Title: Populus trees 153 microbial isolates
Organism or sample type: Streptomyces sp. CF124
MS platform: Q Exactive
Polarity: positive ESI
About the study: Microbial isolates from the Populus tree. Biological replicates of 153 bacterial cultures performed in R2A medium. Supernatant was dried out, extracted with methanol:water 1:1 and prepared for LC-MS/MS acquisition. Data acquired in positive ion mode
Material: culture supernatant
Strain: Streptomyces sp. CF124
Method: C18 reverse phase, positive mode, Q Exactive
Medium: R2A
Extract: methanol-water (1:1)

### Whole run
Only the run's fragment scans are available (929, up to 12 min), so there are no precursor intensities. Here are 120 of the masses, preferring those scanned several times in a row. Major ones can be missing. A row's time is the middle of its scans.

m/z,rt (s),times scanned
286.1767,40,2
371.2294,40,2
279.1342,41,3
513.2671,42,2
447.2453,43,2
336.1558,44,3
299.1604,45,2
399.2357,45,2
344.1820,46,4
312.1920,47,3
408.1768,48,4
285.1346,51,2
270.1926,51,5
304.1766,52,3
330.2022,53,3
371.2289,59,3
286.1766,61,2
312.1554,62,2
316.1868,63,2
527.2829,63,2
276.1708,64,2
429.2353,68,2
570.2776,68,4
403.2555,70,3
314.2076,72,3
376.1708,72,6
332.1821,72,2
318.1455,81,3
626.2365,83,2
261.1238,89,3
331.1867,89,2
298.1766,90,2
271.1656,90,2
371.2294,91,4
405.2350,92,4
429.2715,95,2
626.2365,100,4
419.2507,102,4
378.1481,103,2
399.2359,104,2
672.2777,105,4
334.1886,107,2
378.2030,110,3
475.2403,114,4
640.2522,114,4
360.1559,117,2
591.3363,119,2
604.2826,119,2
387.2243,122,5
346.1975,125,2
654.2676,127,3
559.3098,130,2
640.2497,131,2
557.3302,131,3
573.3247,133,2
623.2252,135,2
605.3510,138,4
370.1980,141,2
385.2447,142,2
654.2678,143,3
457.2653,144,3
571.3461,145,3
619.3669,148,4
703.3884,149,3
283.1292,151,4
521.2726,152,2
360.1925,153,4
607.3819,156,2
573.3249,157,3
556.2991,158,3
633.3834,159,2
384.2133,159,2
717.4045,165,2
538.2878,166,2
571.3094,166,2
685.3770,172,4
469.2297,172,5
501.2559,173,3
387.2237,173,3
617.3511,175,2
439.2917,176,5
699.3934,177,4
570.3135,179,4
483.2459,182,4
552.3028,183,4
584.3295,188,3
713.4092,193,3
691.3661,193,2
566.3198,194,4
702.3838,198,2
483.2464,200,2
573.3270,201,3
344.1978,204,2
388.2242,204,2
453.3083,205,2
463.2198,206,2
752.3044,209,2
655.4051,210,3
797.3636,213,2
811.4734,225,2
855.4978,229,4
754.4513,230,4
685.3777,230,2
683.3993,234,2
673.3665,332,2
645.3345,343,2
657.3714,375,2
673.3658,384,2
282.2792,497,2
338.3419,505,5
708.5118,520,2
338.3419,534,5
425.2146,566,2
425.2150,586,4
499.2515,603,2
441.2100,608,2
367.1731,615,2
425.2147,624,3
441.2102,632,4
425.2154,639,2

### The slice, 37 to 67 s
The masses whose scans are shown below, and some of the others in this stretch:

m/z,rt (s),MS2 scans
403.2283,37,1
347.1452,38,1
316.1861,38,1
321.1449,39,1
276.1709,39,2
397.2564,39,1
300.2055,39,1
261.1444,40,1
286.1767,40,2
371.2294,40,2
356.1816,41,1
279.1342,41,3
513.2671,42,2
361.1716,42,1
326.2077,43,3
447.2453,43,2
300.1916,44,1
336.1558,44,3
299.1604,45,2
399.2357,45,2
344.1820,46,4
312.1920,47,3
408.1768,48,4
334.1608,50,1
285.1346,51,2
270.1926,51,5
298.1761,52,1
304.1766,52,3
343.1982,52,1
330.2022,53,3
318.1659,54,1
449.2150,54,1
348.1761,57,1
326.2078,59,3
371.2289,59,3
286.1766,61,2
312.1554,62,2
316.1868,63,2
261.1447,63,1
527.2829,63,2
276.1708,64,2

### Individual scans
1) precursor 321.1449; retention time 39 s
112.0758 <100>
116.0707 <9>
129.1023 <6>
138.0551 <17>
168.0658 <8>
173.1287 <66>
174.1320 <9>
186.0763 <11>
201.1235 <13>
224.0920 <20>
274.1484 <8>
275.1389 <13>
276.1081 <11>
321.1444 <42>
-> Likely formula C16H20N2O5 ([M+H]+, ion C16H21N2O5+). Confidence 0.96.
Annotated peaks: 112.0758 = C6H10NO+ | 116.0707 = C5H10NO2+ | 129.1023 = C6H13N2O+ (loss of C10H8O4) | 138.0551 = C7H8NO2+ (loss of C9H13NO3) | 168.0658 = C8H10NO3+ (loss of C8H11NO2) | 173.1287 = C8H17N2O2+ (loss of C8H4O3) | 186.0763 = C8H12NO4+ (loss of C8H9NO) | 224.0920 = C11H14NO4+ (loss of C5H7NO) | 275.1389 = C15H19N2O3+ (loss of CH2O2) | 321.1444 = C16H21N2O5+ (precursor)

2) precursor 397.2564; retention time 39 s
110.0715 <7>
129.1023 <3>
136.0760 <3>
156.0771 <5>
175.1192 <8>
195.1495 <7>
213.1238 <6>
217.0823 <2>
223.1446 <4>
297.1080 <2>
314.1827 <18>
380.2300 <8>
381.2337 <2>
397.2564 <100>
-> Likely formula C18H32N6O4 ([M+H]+, ion C18H33N6O4+). Confidence 0.71.
Annotated peaks: 110.0715 = C5H8N3+ | 129.1023 = C6H13N2O+ | 136.0760 = C8H10NO+ | 156.0771 = C6H10N3O2+ | 175.1192 = C6H15N4O2+ | 195.1495 = C11H19N2O+ | 213.1238 = C10H17N2O3+ (loss of C8H16N4O) | 223.1446 = C12H19N2O2+ (loss of C6H14N4O2) | 314.1827 = C13H24N5O4+ (loss of C5H9N) | 380.2300 = C18H30N5O4+ (loss of NH3) | 397.2564 = C18H33N6O4+ (precursor)

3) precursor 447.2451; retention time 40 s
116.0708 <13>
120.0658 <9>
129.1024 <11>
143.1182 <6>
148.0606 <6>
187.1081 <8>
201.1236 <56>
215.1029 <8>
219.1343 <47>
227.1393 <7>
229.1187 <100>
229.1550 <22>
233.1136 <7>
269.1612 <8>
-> Likely formula C19H34N4O8 ([M+H]+, ion C19H35N4O8+). Confidence 0.96.
Annotated peaks: 116.0708 = C5H10NO2+ | 120.0658 = C4H10NO3+ | 129.1024 = C6H13N2O+ | 143.1182 = C7H15N2O+ | 148.0606 = C5H10NO4+ | 187.1081 = C8H15N2O3+ | 215.1029 = C9H15N2O4+ | 219.1343 = C9H19N2O4+ | 227.1393 = C11H19N2O3+ | 229.1187 = C10H17N2O4+ | 229.1550 = C11H21N2O3+ | 233.1136 = C9H17N2O5+ | 269.1612 = C12H21N4O3+ (loss of C7H14O5)

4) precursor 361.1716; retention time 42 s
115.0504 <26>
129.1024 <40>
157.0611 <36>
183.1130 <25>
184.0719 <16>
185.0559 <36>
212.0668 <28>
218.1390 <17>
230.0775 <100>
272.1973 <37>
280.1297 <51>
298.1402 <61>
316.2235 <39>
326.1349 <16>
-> Likely formula C14H24N4O7 ([M+H]+, ion C14H25N4O7+). Confidence 0.95.
Annotated peaks: 115.0504 = C4H7N2O2+ | 129.1024 = C6H13N2O+ | 157.0611 = C6H9N2O3+ | 183.1130 = C9H15N2O2+ (loss of C5H10N2O5) | 184.0719 = C7H10N3O3+ (loss of C7H15NO4) | 185.0559 = C7H9N2O4+ (loss of C7H16N2O3) | 212.0668 = C8H10N3O4+ (loss of C6H15NO3) | 218.1390 = C10H20NO4+ (loss of C4H5N3O3) | 230.0775 = C8H12N3O5+ (loss of C6H13NO2) | 280.1297 = C13H18N3O4+ | 298.1402 = C13H20N3O5+ (loss of CH5NO2) | 326.1349 = C14H20N3O6+ (loss of H2O + NH3)

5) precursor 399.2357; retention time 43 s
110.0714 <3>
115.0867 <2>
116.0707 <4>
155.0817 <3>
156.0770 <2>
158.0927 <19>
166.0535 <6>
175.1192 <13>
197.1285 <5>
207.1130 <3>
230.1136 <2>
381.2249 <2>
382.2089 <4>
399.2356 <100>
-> Likely formula C17H30N6O5 ([M+H]+, ion C17H31N6O5+). Confidence 0.95.
Annotated peaks: 110.0714 = C5H8N3+ | 115.0867 = C5H11N2O+ | 116.0707 = C5H10NO2+ | 155.0817 = C7H11N2O2+ | 156.0770 = C6H10N3O2+ | 158.0927 = C6H12N3O2+ | 166.0535 = C11H6N2+• | 175.1192 = C6H15N4O2+ | 197.1285 = C10H17N2O2+ | 207.1130 = C11H15N2O2+ (loss of C6H16N4O3) | 230.1136 = C9H16N3O4+ (loss of C8H15N3O) | 381.2249 = C17H29N6O4+ (loss of H2O) | 382.2089 = C17H28N5O5+ (loss of NH3) | 399.2356 = C17H31N6O5+ (precursor)

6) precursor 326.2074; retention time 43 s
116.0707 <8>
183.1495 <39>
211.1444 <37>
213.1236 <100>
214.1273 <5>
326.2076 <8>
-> Likely formula C16H27N3O4 ([M+H]+, ion C16H28N3O4+). Confidence 1.00. Class: Polypeptides.
Possible structures for C16H27N3O4 [M+H]+ (probability): Ile-Pro-Pro, CCC(C)C(N)C(=O)N1CCCC1C(=O)N1CCCC1C(=O)O, p=0.47 | Leu-Pro-Pro, CC(C)CC(N)C(=O)N1CCCC1C(=O)N1CCCC1C(=O)O, p=0.32 | not listed, p=0.21
Annotated peaks: 116.0707 = C5H10NO2+ | 183.1495 = C10H19N2O+ (loss of C6H9NO3) | 211.1444 = C11H19N2O2+ (loss of C5H9NO2) | 213.1236 = C10H17N2O3+ (loss of C6H11NO) | 326.2076 = C16H28N3O4+ (precursor)

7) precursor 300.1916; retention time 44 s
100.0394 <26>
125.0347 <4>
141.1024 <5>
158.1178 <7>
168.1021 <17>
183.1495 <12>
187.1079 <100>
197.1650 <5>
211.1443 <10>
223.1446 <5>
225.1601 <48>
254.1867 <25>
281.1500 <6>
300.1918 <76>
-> Likely formula C14H25N3O4 ([M+H]+, ion C14H26N3O4+). Confidence 0.88.
Annotated peaks: 100.0394 = C4H6NO2+ | 125.0347 = C5H5N2O2+ (loss of C9H21NO2) | 141.1024 = C7H13N2O+ (loss of C7H13NO3) | 158.1178 = C8H16NO2+ (loss of C6H10N2O2) | 168.1021 = C9H14NO2+ (loss of C5H12N2O2) | 183.1495 = C10H19N2O+ (loss of C4H7NO3) | 187.1079 = C8H15N2O3+ (loss of C6H11NO) | 197.1650 = C11H21N2O+ (loss of C3H5NO3) | 211.1443 = C11H19N2O2+ (loss of C3H7NO2) | 223.1446 = C12H19N2O2+ (loss of C2H7NO2) | 225.1601 = C12H21N2O2+ (loss of C2H5NO2) | 254.1867 = C13H24N3O2+ (loss of CH2O2) | 300.1918 = C14H26N3O4+ (precursor)

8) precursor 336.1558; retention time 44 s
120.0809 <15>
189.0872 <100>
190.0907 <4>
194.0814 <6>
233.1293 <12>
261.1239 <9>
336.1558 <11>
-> Likely formula C16H21N3O5 ([M+H]+, ion C16H22N3O5+). Confidence 0.99.
Possible structures for C16H21N3O5 [M+H]+ (probability): NC(Cc1ccccc1)C(=O)N1CC(O)CC1C(=O)NCC(=O)O (in silico), p=0.11 | not listed, p=0.89
Annotated peaks: 120.0809 = C8H10N+ | 189.0872 = C7H13N2O4+ (loss of C9H9NO) | 194.0814 = C10H12NO3+ (loss of C6H10N2O2) | 233.1293 = C13H17N2O2+ (loss of C3H5NO3) | 261.1239 = C14H17N2O3+ (loss of C2H5NO2) | 336.1558 = C16H22N3O5+ (precursor)

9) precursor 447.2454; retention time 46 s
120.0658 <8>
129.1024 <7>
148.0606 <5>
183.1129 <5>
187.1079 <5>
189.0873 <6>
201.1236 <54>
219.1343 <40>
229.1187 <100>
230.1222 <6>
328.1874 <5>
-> Likely formula C19H34N4O8 ([M+H]+, ion C19H35N4O8+). Confidence 0.98.
Annotated peaks: 120.0658 = C4H10NO3+ | 129.1024 = C6H13N2O+ | 148.0606 = C5H10NO4+ | 183.1129 = C9H15N2O2+ | 187.1079 = C8H15N2O3+ | 189.0873 = C7H13N2O4+ | 219.1343 = C9H19N2O4+ | 229.1187 = C10H17N2O4+ | 328.1874 = C15H26N3O5+ (loss of C4H9NO3)

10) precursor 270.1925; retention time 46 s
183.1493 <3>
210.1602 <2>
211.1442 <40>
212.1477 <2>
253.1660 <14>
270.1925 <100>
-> Likely formula C12H23N5O2 ([M+H]+, ion C12H24N5O2+). Confidence 0.99.
Possible structures for C12H23N5O2 [M+H]+ (probability): cyclo(L-Leu-Arg), CC(C)CC1NC(=O)C(CCCNC(=N)N)NC1=O, p=0.43 | CCC(C)C1NC(=O)C(CCCNC(=N)N)NC1=O (in silico), p=0.04 | not listed, p=0.53
Annotated peaks: 183.1493 = C10H19N2O+ (loss of C2H5N3O) | 210.1602 = C11H20N3O+ (loss of CH4N2O) | 211.1442 = C11H19N2O2+ (loss of CH5N3) | 253.1660 = C12H21N4O2+ (loss of NH3) | 270.1925 = C12H24N5O2+ (precursor)

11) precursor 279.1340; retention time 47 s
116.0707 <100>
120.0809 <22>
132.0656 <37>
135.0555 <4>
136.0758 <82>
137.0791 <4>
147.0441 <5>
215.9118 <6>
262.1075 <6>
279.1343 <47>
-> Ion formula C14H19N2O4+; adduct and structure open. Confidence 1.00. Class: Carboxylic acids and derivatives.
Annotated peaks: 116.0707 = C5H10NO2+ (loss of C9H9NO2) | 120.0809 = C8H10N+ (loss of C6H9NO4) | 132.0656 = C5H10NO3+ (loss of C9H9NO) | 135.0555 = C7H7N2O+ (loss of C7H12O3) | 136.0758 = C8H10NO+ (loss of C6H9NO3) | 147.0441 = C9H7O2+ (loss of C5H12N2O2) | 262.1075 = C14H16NO4+ (loss of NH3) | 279.1343 = C14H19N2O4+ (precursor)

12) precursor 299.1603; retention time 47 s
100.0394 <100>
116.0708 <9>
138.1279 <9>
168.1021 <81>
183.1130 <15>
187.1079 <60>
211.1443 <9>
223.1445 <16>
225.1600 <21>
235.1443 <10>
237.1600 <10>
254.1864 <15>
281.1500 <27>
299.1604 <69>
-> Ion formula C14H23N2O5+; adduct and structure open. Confidence 0.94.
Annotated peaks: 100.0394 = C4H6NO2+ (loss of C10H17NO3) | 116.0708 = C5H10NO2+ (loss of C9H13NO3) | 138.1279 = C9H16N+ (loss of C5H7NO5) | 168.1021 = C9H14NO2+ (loss of C5H9NO3) | 183.1130 = C9H15N2O2+ (loss of C5H8O3) | 187.1079 = C8H15N2O3+ (loss of C6H8O2) | 211.1443 = C11H19N2O2+ (loss of C3H4O3) | 223.1445 = C12H19N2O2+ (loss of C2H4O3) | 225.1600 = C12H21N2O2+ (loss of C2H2O3) | 235.1443 = C13H19N2O2+ (loss of CH2O2 + H2O) | 237.1600 = C13H21N2O2+ (loss of CH2O3) | 281.1500 = C14H21N2O4+ (loss of H2O) | 299.1604 = C14H23N2O5+ (precursor)

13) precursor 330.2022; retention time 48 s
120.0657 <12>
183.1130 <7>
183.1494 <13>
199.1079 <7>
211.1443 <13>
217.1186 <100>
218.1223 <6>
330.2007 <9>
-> Likely formula C15H27N3O5 ([M+H]+, ion C15H28N3O5+). Confidence 0.96.
Annotated peaks: 120.0657 = C4H10NO3+ | 183.1130 = C9H15N2O2+ (loss of C6H13NO3) | 183.1494 = C10H19N2O+ (loss of C5H9NO4) | 199.1079 = C9H15N2O3+ (loss of C6H13NO2) | 211.1443 = C11H19N2O2+ (loss of C4H9NO3) | 217.1186 = C9H17N2O4+ (loss of C6H11NO) | 330.2007 = C15H28N3O5+ (precursor)

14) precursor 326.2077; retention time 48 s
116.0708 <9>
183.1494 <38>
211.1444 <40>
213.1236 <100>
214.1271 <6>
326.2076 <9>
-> Likely formula C16H27N3O4 ([M+H]+, ion C16H28N3O4+). Confidence 1.00.
Possible structures for C16H27N3O4 [M+H]+ (probability): Ile-Pro-Pro, CCC(C)C(N)C(=O)N1CCCC1C(=O)N1CCCC1C(=O)O, p=0.47 | Leu-Pro-Pro, CC(C)CC(N)C(=O)N1CCCC1C(=O)N1CCCC1C(=O)O, p=0.32 | not listed, p=0.21
Annotated peaks: 116.0708 = C5H10NO2+ | 183.1494 = C10H19N2O+ (loss of C6H9NO3) | 211.1444 = C11H19N2O2+ (loss of C5H9NO2) | 213.1236 = C10H17N2O3+ (loss of C6H11NO) | 326.2076 = C16H28N3O4+ (precursor)

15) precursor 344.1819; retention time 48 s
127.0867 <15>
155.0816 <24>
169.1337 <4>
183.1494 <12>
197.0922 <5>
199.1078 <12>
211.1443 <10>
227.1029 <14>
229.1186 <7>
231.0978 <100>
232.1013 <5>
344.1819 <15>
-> Likely formula C15H25N3O6 ([M+H]+, ion C15H26N3O6+). Confidence 0.99.
Annotated peaks: 127.0867 = C6H11N2O+ | 155.0816 = C7H11N2O2+ (loss of C8H15NO4) | 169.1337 = C9H17N2O+ (loss of C6H9NO5) | 183.1494 = C10H19N2O+ (loss of C5H7NO5) | 197.0922 = C9H13N2O3+ (loss of C6H13NO3) | 199.1078 = C9H15N2O3+ (loss of C6H11NO3) | 211.1443 = C11H19N2O2+ (loss of C4H7NO4) | 227.1029 = C10H15N2O4+ (loss of C5H11NO2) | 229.1186 = C10H17N2O4+ (loss of C5H9NO2) | 231.0978 = C9H15N2O5+ (loss of C6H11NO) | 344.1819 = C15H26N3O6+ (precursor)

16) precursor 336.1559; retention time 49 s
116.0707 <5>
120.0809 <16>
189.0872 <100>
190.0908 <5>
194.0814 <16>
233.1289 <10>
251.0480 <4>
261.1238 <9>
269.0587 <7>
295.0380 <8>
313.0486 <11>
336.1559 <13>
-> Likely formula C16H21N3O5 ([M+H]+, ion C16H22N3O5+). Confidence 0.95.
Possible structures for C16H21N3O5 [M+H]+ (probability): NC(Cc1ccccc1)C(=O)NCC(=O)N1CC(O)CC1C(=O)O (in silico), p=0.14 | NC(Cc1ccccc1)C(=O)N1CC(O)CC1C(=O)NCC(=O)O (in silico), p=0.06 | not listed, p=0.80
Annotated peaks: 116.0707 = C5H10NO2+ | 120.0809 = C8H10N+ | 189.0872 = C7H13N2O4+ (loss of C9H9NO) | 194.0814 = C10H12NO3+ (loss of C6H10N2O2) | 233.1289 = C13H17N2O2+ (loss of C3H5NO3) | 261.1238 = C14H17N2O3+ (loss of C2H5NO2) | 336.1559 = C16H22N3O5+ (precursor)

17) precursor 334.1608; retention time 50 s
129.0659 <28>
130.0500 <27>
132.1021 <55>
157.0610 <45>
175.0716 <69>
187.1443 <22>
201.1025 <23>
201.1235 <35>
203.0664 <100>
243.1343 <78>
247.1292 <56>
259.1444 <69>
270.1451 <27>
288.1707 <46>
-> Likely formula C13H23N3O7 ([M+H]+, ion C13H24N3O7+). Confidence 0.96.
Annotated peaks: 129.0659 = C5H9N2O2+ | 130.0500 = C5H8NO3+ | 132.1021 = C6H14NO2+ | 157.0610 = C6H9N2O3+ (loss of C7H15NO4) | 175.0716 = C6H11N2O4+ (loss of C7H13NO3) | 187.1443 = C9H19N2O2+ (loss of C4H5NO5) | 201.1025 = C12H13N2O+ | 203.0664 = C7H11N2O5+ (loss of C6H13NO2) | 243.1343 = C11H19N2O4+ (loss of C2H5NO3) | 247.1292 = C10H19N2O5+ (loss of C3H5NO2) | 270.1451 = C12H20N3O4+ (loss of CH2O2 + H2O)

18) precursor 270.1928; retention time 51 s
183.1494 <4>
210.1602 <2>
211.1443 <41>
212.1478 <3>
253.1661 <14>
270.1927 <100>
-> Likely formula C12H23N5O2 ([M+H]+, ion C12H24N5O2+). Confidence 0.99.
Possible structures for C12H23N5O2 [M+H]+ (probability): cyclo(L-Leu-Arg), CC(C)CC1NC(=O)C(CCCNC(=N)N)NC1=O, p=0.42 | CCC(C)C1NC(=O)C(CCCNC(=N)N)NC1=O (in silico), p=0.04 | not listed, p=0.54
Annotated peaks: 183.1494 = C10H19N2O+ (loss of C2H5N3O) | 210.1602 = C11H20N3O+ (loss of CH4N2O) | 211.1443 = C11H19N2O2+ (loss of CH5N3) | 253.1661 = C12H21N4O2+ (loss of NH3) | 270.1927 = C12H24N5O2+ (precursor)

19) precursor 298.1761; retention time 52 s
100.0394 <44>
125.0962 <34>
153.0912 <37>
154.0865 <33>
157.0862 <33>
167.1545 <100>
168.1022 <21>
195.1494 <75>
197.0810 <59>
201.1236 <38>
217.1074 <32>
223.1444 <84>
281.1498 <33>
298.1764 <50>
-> Level 4: C14H23N3O4 | [M+H]+.
Annotated peaks: 100.0394 = C4H6NO2+ (loss of C10H18N2O2) | 125.0962 = C8H13O+ (loss of C6H11N3O3) | 153.0912 = C9H13O2+ (loss of C5H11N3O2) | 154.0865 = C8H12NO2+ (loss of C6H12N2O2) | 157.0862 = C8H13O3+ (loss of C6H11N3O) | 167.1545 = C10H19N2+ (loss of C4H5NO4) | 168.1022 = C9H14NO2+ (loss of C5H10N2O2) | 195.1494 = C11H19N2O+ (loss of C3H5NO3) | 197.0810 = C10H13O4+ (loss of C4H11N3) | 223.1444 = C12H19N2O2+ (loss of C2H5NO2) | 281.1498 = C14H21N2O4+ (loss of NH3) | 298.1764 = C14H24N3O4+ (precursor)

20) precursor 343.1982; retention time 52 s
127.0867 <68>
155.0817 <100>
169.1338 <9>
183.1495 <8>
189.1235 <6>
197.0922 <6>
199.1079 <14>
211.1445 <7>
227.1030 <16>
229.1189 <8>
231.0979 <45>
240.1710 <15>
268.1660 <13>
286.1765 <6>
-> Likely formula C15H26N4O5 ([M+H]+, ion C15H27N4O5+). Confidence 1.00. Class: Polypeptides.
Annotated peaks: 127.0867 = C6H11N2O+ | 155.0817 = C7H11N2O2+ (loss of C8H16N2O3) | 169.1338 = C9H17N2O+ (loss of C6H10N2O4) | 183.1495 = C10H19N2O+ (loss of C5H8N2O4) | 189.1235 = C8H17N2O3+ (loss of C7H10N2O2) | 197.0922 = C9H13N2O3+ (loss of C6H14N2O2) | 199.1079 = C9H15N2O3+ (loss of C6H12N2O2) | 211.1445 = C11H19N2O2+ (loss of C4H8N2O3) | 227.1030 = C10H15N2O4+ (loss of C5H12N2O) | 229.1189 = C10H17N2O4+ (loss of C5H10N2O) | 231.0979 = C9H15N2O5+ (loss of C6H12N2) | 240.1710 = C12H22N3O2+ (loss of C3H5NO3) | 268.1660 = C13H22N3O3+ (loss of C2H5NO2) | 286.1765 = C13H24N3O4+ (loss of C2H3NO)

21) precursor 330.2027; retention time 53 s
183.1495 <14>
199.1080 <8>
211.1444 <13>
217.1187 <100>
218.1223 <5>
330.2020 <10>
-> Likely formula C15H27N3O5 ([M+H]+, ion C15H28N3O5+). Confidence 0.98. Class: Carboxylic acids and derivatives.
Annotated peaks: 183.1495 = C10H19N2O+ (loss of C5H9NO4) | 199.1080 = C9H15N2O3+ (loss of C6H13NO2) | 211.1444 = C11H19N2O2+ (loss of C4H9NO3) | 217.1187 = C9H17N2O4+ (loss of C6H11NO) | 330.2020 = C15H28N3O5+ (precursor)

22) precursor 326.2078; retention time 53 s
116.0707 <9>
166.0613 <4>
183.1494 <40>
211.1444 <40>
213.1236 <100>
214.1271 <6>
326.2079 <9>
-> Likely formula C16H27N3O4 ([M+H]+, ion C16H28N3O4+). Confidence 1.00.
Possible structures for C16H27N3O4 [M+H]+ (probability): Ile-Pro-Pro, CCC(C)C(N)C(=O)N1CCCC1C(=O)N1CCCC1C(=O)O, p=0.47 | Leu-Pro-Pro, CC(C)CC(N)C(=O)N1CCCC1C(=O)N1CCCC1C(=O)O, p=0.32 | not listed, p=0.21
Annotated peaks: 116.0707 = C5H10NO2+ | 166.0613 = C7H8N3O2+ (loss of C9H20O2) | 183.1494 = C10H19N2O+ (loss of C6H9NO3) | 211.1444 = C11H19N2O2+ (loss of C5H9NO2) | 213.1236 = C10H17N2O3+ (loss of C6H11NO) | 326.2079 = C16H28N3O4+ (precursor)

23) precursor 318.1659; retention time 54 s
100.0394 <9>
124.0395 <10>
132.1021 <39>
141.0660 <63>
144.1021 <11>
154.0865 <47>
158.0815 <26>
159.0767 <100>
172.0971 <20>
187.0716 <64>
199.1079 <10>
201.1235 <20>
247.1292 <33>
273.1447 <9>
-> Likely formula C13H23N3O6 ([M+H]+, ion C13H24N3O6+). Confidence 0.96.
Annotated peaks: 100.0394 = C4H6NO2+ | 124.0395 = C6H6NO2+ (loss of C7H18N2O4) | 132.1021 = C6H14NO2+ (loss of C7H10N2O4) | 141.0660 = C6H9N2O2+ (loss of C7H15NO4) | 144.1021 = C7H14NO2+ (loss of C6H10N2O4) | 154.0865 = C8H12NO2+ (loss of C5H12N2O4) | 158.0815 = C7H12NO3+ (loss of C6H12N2O3) | 159.0767 = C6H11N2O3+ (loss of C7H13NO3) | 172.0971 = C8H14NO3+ (loss of C5H10N2O3) | 187.0716 = C7H11N2O4+ (loss of C6H13NO2) | 199.1079 = C9H15N2O3+ (loss of C4H9NO3) | 247.1292 = C10H19N2O5+ (loss of C3H5NO) | 273.1447 = C12H21N2O5+ (loss of CH3NO)

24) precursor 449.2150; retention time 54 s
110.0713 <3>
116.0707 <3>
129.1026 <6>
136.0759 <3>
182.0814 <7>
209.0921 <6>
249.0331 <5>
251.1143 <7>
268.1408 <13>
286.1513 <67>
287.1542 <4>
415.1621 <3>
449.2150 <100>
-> Likely formula C20H28N6O6 ([M+H]+, ion C20H29N6O6+). Confidence 0.94.
Annotated peaks: 110.0713 = C5H8N3+ | 116.0707 = C5H10NO2+ | 129.1026 = C6H13N2O+ | 136.0759 = C8H10NO+ | 182.0814 = C9H12NO3+ | 209.0921 = C10H13N2O3+ | 251.1143 = C11H15N4O3+ (loss of C9H14N2O3) | 268.1408 = C11H18N5O3+ (loss of C9H11NO3) | 286.1513 = C11H20N5O4+ (loss of C9H9NO2) | 449.2150 = C20H29N6O6+ (precursor)

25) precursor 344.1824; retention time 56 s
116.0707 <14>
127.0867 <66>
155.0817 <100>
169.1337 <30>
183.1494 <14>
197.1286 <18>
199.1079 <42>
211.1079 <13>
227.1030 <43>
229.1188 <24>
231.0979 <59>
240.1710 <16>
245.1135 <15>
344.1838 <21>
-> Likely formula C15H25N3O6 ([M+H]+, ion C15H26N3O6+). Confidence 0.97.
Annotated peaks: 116.0707 = C5H10NO2+ | 127.0867 = C6H11N2O+ | 155.0817 = C7H11N2O2+ (loss of C8H15NO4) | 169.1337 = C9H17N2O+ (loss of C6H9NO5) | 183.1494 = C10H19N2O+ (loss of C5H7NO5) | 197.1286 = C10H17N2O2+ (loss of C5H9NO4) | 199.1079 = C9H15N2O3+ (loss of C6H11NO3) | 211.1079 = C10H15N2O3+ (loss of C5H11NO3) | 227.1030 = C10H15N2O4+ (loss of C5H11NO2) | 229.1188 = C10H17N2O4+ (loss of C5H9NO2) | 231.0979 = C9H15N2O5+ (loss of C6H11NO) | 240.1710 = C12H22N3O2+ (loss of C3H4O4) | 245.1135 = C10H17N2O5+ (loss of C5H9NO) | 344.1838 = C15H26N3O6+ (precursor)

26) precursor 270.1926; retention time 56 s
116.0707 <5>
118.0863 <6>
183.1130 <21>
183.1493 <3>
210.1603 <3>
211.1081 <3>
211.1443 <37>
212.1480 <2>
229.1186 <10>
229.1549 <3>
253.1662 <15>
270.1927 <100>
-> Likely formula C12H23N5O2 ([M+H]+, ion C12H24N5O2+). Confidence 0.95. Class: Carboxylic acids and derivatives.
Possible structures for C12H23N5O2 [M+H]+ (probability): cyclo(L-Leu-Arg), CC(C)CC1NC(=O)C(CCCNC(=N)N)NC1=O, p=0.50 | CCC(C)C1NC(=O)C(CCCNC(=N)N)NC1=O (in silico), p=0.06 | not listed, p=0.44
Annotated peaks: 116.0707 = C5H10NO2+ (loss of C7H14N4) | 118.0863 = C5H12NO2+ (loss of C7H12N4) | 183.1130 = C9H15N2O2+ (loss of C3H9N3) | 183.1493 = C10H19N2O+ (loss of C2H5N3O) | 210.1603 = C11H20N3O+ (loss of CH4N2O) | 211.1443 = C11H19N2O2+ (loss of CH5N3) | 253.1662 = C12H21N4O2+ (loss of NH3) | 270.1927 = C12H24N5O2+ (precursor)

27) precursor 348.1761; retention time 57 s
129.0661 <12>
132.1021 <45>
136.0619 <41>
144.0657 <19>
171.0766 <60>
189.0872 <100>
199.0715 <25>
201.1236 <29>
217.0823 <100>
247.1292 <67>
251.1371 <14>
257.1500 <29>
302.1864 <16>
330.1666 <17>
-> Likely formula C14H25N3O7 ([M+H]+, ion C14H26N3O7+). Confidence 0.99.
Annotated peaks: 129.0661 = C5H9N2O2+ | 132.1021 = C6H14NO2+ | 144.0657 = C6H10NO3+ | 171.0766 = C7H11N2O3+ (loss of C7H15NO4) | 189.0872 = C7H13N2O4+ (loss of C7H13NO3) | 199.0715 = C8H11N2O4+ (loss of C6H15NO3) | 217.0823 = C8H13N2O5+ (loss of C6H13NO2) | 247.1292 = C10H19N2O5+ (loss of C4H7NO2) | 257.1500 = C12H21N2O4+ (loss of C2H5NO3) | 330.1666 = C14H24N3O6+ (loss of H2O)

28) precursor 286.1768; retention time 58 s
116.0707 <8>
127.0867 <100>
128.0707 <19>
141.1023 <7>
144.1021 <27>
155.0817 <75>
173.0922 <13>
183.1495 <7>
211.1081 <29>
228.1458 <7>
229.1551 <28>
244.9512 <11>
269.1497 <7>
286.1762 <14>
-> Likely formula C13H23N3O4 ([M+H]+, ion C13H24N3O4+). Confidence 0.98.
Annotated peaks: 116.0707 = C5H10NO2+ (loss of C8H14N2O2) | 127.0867 = C6H11N2O+ (loss of C7H13NO3) | 128.0707 = C6H10NO2+ (loss of C7H14N2O2) | 141.1023 = C7H13N2O+ (loss of C6H11NO3) | 144.1021 = C7H14NO2+ (loss of C6H10N2O2) | 155.0817 = C7H11N2O2+ (loss of C6H13NO2) | 173.0922 = C7H13N2O3+ (loss of C6H11NO) | 183.1495 = C10H19N2O+ (loss of C3H5NO3) | 211.1081 = C10H15N2O3+ (loss of C3H9NO) | 229.1551 = C11H21N2O3+ (loss of C2H3NO) | 269.1497 = C13H21N2O4+ (loss of NH3) | 286.1762 = C13H24N3O4+ (precursor)

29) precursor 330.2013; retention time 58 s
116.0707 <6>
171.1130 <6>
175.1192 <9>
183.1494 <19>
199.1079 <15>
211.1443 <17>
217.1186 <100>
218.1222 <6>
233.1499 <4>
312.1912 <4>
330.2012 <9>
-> Likely formula C15H27N3O5 ([M+H]+, ion C15H28N3O5+). Confidence 1.00. Class: Carboxylic acids and derivatives.
Possible structures for C15H27N3O5 [M+H]+ (probability): Ile-Pro-Thr, CCC(C)C(N)C(=O)N1CCCC1C(=O)NC(C(=O)O)C(C)O, p=0.24 | Leu-Pro-Thr, CC(C)CC(N)C(=O)N1CCCC1C(=O)NC(C(=O)O)C(C)O, p=0.08 | not listed, p=0.68
Annotated peaks: 116.0707 = C5H10NO2+ | 171.1130 = C8H15N2O2+ (loss of C7H13NO3) | 183.1494 = C10H19N2O+ (loss of C5H9NO4) | 199.1079 = C9H15N2O3+ (loss of C6H13NO2) | 211.1443 = C11H19N2O2+ (loss of C4H9NO3) | 217.1186 = C9H17N2O4+ (loss of C6H11NO) | 233.1499 = C10H21N2O4+ (loss of C5H7NO) | 312.1912 = C15H26N3O4+ (loss of H2O) | 330.2012 = C15H28N3O5+ (precursor)

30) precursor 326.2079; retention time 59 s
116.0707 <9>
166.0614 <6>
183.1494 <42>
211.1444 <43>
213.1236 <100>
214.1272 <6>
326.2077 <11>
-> Likely formula C16H27N3O4 ([M+H]+, ion C16H28N3O4+). Confidence 1.00. Class: Polypeptides.
Possible structures for C16H27N3O4 [M+H]+ (probability): Ile-Pro-Pro, CCC(C)C(N)C(=O)N1CCCC1C(=O)N1CCCC1C(=O)O, p=0.47 | Leu-Pro-Pro, CC(C)CC(N)C(=O)N1CCCC1C(=O)N1CCCC1C(=O)O, p=0.32 | not listed, p=0.21
Annotated peaks: 116.0707 = C5H10NO2+ | 166.0614 = C7H8N3O2+ (loss of C9H20O2) | 183.1494 = C10H19N2O+ (loss of C6H9NO3) | 211.1444 = C11H19N2O2+ (loss of C5H9NO2) | 213.1236 = C10H17N2O3+ (loss of C6H11NO) | 326.2077 = C16H28N3O4+ (precursor)

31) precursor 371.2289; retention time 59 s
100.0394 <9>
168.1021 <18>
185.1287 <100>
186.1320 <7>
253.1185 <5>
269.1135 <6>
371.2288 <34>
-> Ion formula C17H31N4O5+; adduct and structure open. This ion alone may not settle the call. Confidence 0.93.
Annotated peaks: 100.0394 = C4H6NO2+ | 168.1021 = C9H14NO2+ | 185.1287 = C9H17N2O2+ (loss of C8H14N2O3) | 253.1185 = C12H17N2O4+ (loss of C5H14N2O) | 269.1135 = C12H17N2O5+ (loss of C5H14N2) | 371.2288 = C17H31N4O5+ (precursor)

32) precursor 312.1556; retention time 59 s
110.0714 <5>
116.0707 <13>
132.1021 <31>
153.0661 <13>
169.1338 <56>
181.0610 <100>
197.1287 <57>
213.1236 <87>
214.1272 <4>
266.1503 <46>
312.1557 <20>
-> Ion formula C14H22N3O5+; adduct and structure open. Confidence 0.96.
Annotated peaks: 110.0714 = C5H8N3+ | 116.0707 = C5H10NO2+ (loss of C9H12N2O3) | 132.1021 = C6H14NO2+ (loss of C8H8N2O3) | 153.0661 = C7H9N2O2+ (loss of C7H13NO3) | 169.1338 = C9H17N2O+ (loss of C5H5NO4) | 181.0610 = C8H9N2O3+ (loss of C6H13NO2) | 197.1287 = C10H17N2O2+ (loss of C4H5NO3) | 213.1236 = C10H17N2O3+ (loss of C4H5NO2) | 266.1503 = C13H20N3O3+ (loss of CH2O2) | 312.1557 = C14H22N3O5+ (precursor)

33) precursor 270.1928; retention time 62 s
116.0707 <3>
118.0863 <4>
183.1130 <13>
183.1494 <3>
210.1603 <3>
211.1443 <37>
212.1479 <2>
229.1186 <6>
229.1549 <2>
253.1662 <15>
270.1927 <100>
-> Likely formula C12H23N5O2 ([M+H]+, ion C12H24N5O2+). Confidence 0.94.
Possible structures for C12H23N5O2 [M+H]+ (probability): cyclo(L-Leu-Arg), CC(C)CC1NC(=O)C(CCCNC(=N)N)NC1=O, p=0.50 | CCC(C)C1NC(=O)C(CCCNC(=N)N)NC1=O (in silico), p=0.06 | not listed, p=0.44
Annotated peaks: 116.0707 = C5H10NO2+ (loss of C7H14N4) | 118.0863 = C5H12NO2+ (loss of C7H12N4) | 183.1130 = C9H15N2O2+ (loss of C3H9N3) | 183.1494 = C10H19N2O+ (loss of C2H5N3O) | 210.1603 = C11H20N3O+ (loss of CH4N2O) | 211.1443 = C11H19N2O2+ (loss of CH5N3) | 253.1662 = C12H21N4O2+ (loss of NH3) | 270.1927 = C12H24N5O2+ (precursor)

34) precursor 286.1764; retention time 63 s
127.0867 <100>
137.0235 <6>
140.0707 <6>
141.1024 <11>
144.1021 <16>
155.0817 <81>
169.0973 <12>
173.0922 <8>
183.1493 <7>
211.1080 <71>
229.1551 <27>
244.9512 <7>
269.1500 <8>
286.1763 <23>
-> Likely formula C13H23N3O4 ([M+H]+, ion C13H24N3O4+). Confidence 0.99.
Annotated peaks: 127.0867 = C6H11N2O+ (loss of C7H13NO3) | 137.0235 = C7H5O3+ | 140.0707 = C7H10NO2+ (loss of C6H14N2O2) | 141.1024 = C7H13N2O+ (loss of C6H11NO3) | 144.1021 = C7H14NO2+ (loss of C6H10N2O2) | 155.0817 = C7H11N2O2+ (loss of C6H13NO2) | 169.0973 = C8H13N2O2+ (loss of C5H11NO2) | 173.0922 = C7H13N2O3+ (loss of C6H11NO) | 183.1493 = C10H19N2O+ (loss of C3H5NO3) | 211.1080 = C10H15N2O3+ (loss of C3H9NO) | 229.1551 = C11H21N2O3+ (loss of C2H3NO) | 269.1500 = C13H21N2O4+ (loss of NH3) | 286.1763 = C13H24N3O4+ (precursor)

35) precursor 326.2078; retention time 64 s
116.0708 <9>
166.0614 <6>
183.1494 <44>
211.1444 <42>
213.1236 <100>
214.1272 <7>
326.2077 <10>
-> Likely formula C16H27N3O4 ([M+H]+, ion C16H28N3O4+). Confidence 1.00. Class: Polypeptides.
Possible structures for C16H27N3O4 [M+H]+ (probability): Ile-Pro-Pro, CCC(C)C(N)C(=O)N1CCCC1C(=O)N1CCCC1C(=O)O, p=0.47 | Leu-Pro-Pro, CC(C)CC(N)C(=O)N1CCCC1C(=O)N1CCCC1C(=O)O, p=0.32 | not listed, p=0.21
Annotated peaks: 116.0708 = C5H10NO2+ | 166.0614 = C7H8N3O2+ (loss of C9H20O2) | 183.1494 = C10H19N2O+ (loss of C6H9NO3) | 211.1444 = C11H19N2O2+ (loss of C5H9NO2) | 213.1236 = C10H17N2O3+ (loss of C6H11NO) | 326.2077 = C16H28N3O4+ (precursor)

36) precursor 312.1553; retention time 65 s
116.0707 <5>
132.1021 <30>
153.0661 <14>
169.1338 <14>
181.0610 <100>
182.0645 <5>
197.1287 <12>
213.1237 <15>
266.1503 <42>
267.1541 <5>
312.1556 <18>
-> Likely formula C14H21N3O5 ([M+H]+, ion C14H22N3O5+). Confidence 0.84.
Annotated peaks: 116.0707 = C5H10NO2+ (loss of C9H12N2O3) | 132.1021 = C6H14NO2+ (loss of C8H8N2O3) | 153.0661 = C7H9N2O2+ (loss of C7H13NO3) | 169.1338 = C9H17N2O+ (loss of C5H5NO4) | 181.0610 = C8H9N2O3+ (loss of C6H13NO2) | 197.1287 = C10H17N2O2+ (loss of C4H5NO3) | 213.1237 = C10H17N2O3+ (loss of C4H5NO2) | 266.1503 = C13H20N3O3+ (loss of CH2O2) | 312.1556 = C14H22N3O5+ (precursor)

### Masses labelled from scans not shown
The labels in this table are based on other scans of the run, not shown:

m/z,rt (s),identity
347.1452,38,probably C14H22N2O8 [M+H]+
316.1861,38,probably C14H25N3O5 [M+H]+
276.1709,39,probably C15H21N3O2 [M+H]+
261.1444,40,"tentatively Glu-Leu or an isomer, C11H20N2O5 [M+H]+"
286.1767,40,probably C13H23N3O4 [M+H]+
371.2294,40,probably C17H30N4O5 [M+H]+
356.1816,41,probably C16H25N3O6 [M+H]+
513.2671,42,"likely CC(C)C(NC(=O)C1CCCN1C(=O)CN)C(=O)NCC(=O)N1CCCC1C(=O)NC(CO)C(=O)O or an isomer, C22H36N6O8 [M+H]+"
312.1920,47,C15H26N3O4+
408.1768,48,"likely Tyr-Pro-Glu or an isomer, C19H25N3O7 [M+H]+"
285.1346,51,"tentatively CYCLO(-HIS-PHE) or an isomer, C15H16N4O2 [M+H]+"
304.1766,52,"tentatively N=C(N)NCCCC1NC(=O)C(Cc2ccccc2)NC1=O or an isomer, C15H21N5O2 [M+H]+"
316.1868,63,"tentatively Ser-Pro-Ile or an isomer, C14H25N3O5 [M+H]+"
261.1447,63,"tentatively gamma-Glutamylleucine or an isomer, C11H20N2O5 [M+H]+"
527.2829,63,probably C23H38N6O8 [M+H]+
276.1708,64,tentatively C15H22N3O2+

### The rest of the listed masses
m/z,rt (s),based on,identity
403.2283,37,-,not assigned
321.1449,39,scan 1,probably C16H20N2O5 [M+H]+
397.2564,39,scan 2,probably C18H32N6O4 [M+H]+
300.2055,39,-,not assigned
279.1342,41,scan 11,C14H19N2O4+
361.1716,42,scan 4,probably C14H24N4O7 [M+H]+
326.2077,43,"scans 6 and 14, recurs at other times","probably C16H27N3O4 [M+H]+ (perhaps background, or a peak's tail)"
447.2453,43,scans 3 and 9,probably C19H34N4O8 [M+H]+
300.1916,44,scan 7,probably C14H25N3O4 [M+H]+
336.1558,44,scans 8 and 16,probably C16H21N3O5 [M+H]+
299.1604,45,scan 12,C14H23N2O5+
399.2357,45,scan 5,probably C17H30N6O5 [M+H]+
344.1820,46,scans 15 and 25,probably C15H25N3O6 [M+H]+
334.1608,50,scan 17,probably C13H23N3O7 [M+H]+
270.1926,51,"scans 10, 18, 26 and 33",probably C12H23N5O2 [M+H]+
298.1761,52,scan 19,probably C14H23N3O4 [M+H]+
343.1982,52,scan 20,probably C15H26N4O5 [M+H]+
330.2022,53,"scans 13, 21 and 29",probably C15H27N3O5 [M+H]+
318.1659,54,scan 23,probably C13H23N3O6 [M+H]+
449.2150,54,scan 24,probably C20H28N6O6 [M+H]+
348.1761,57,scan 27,probably C14H25N3O7 [M+H]+
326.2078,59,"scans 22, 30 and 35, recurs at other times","probably C16H27N3O4 [M+H]+ (perhaps background, or a peak's tail)"
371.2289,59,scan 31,probably C17H31N4O5+
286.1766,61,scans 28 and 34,probably C13H23N3O4 [M+H]+
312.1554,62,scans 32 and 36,probably C14H21N3O5 [M+H]+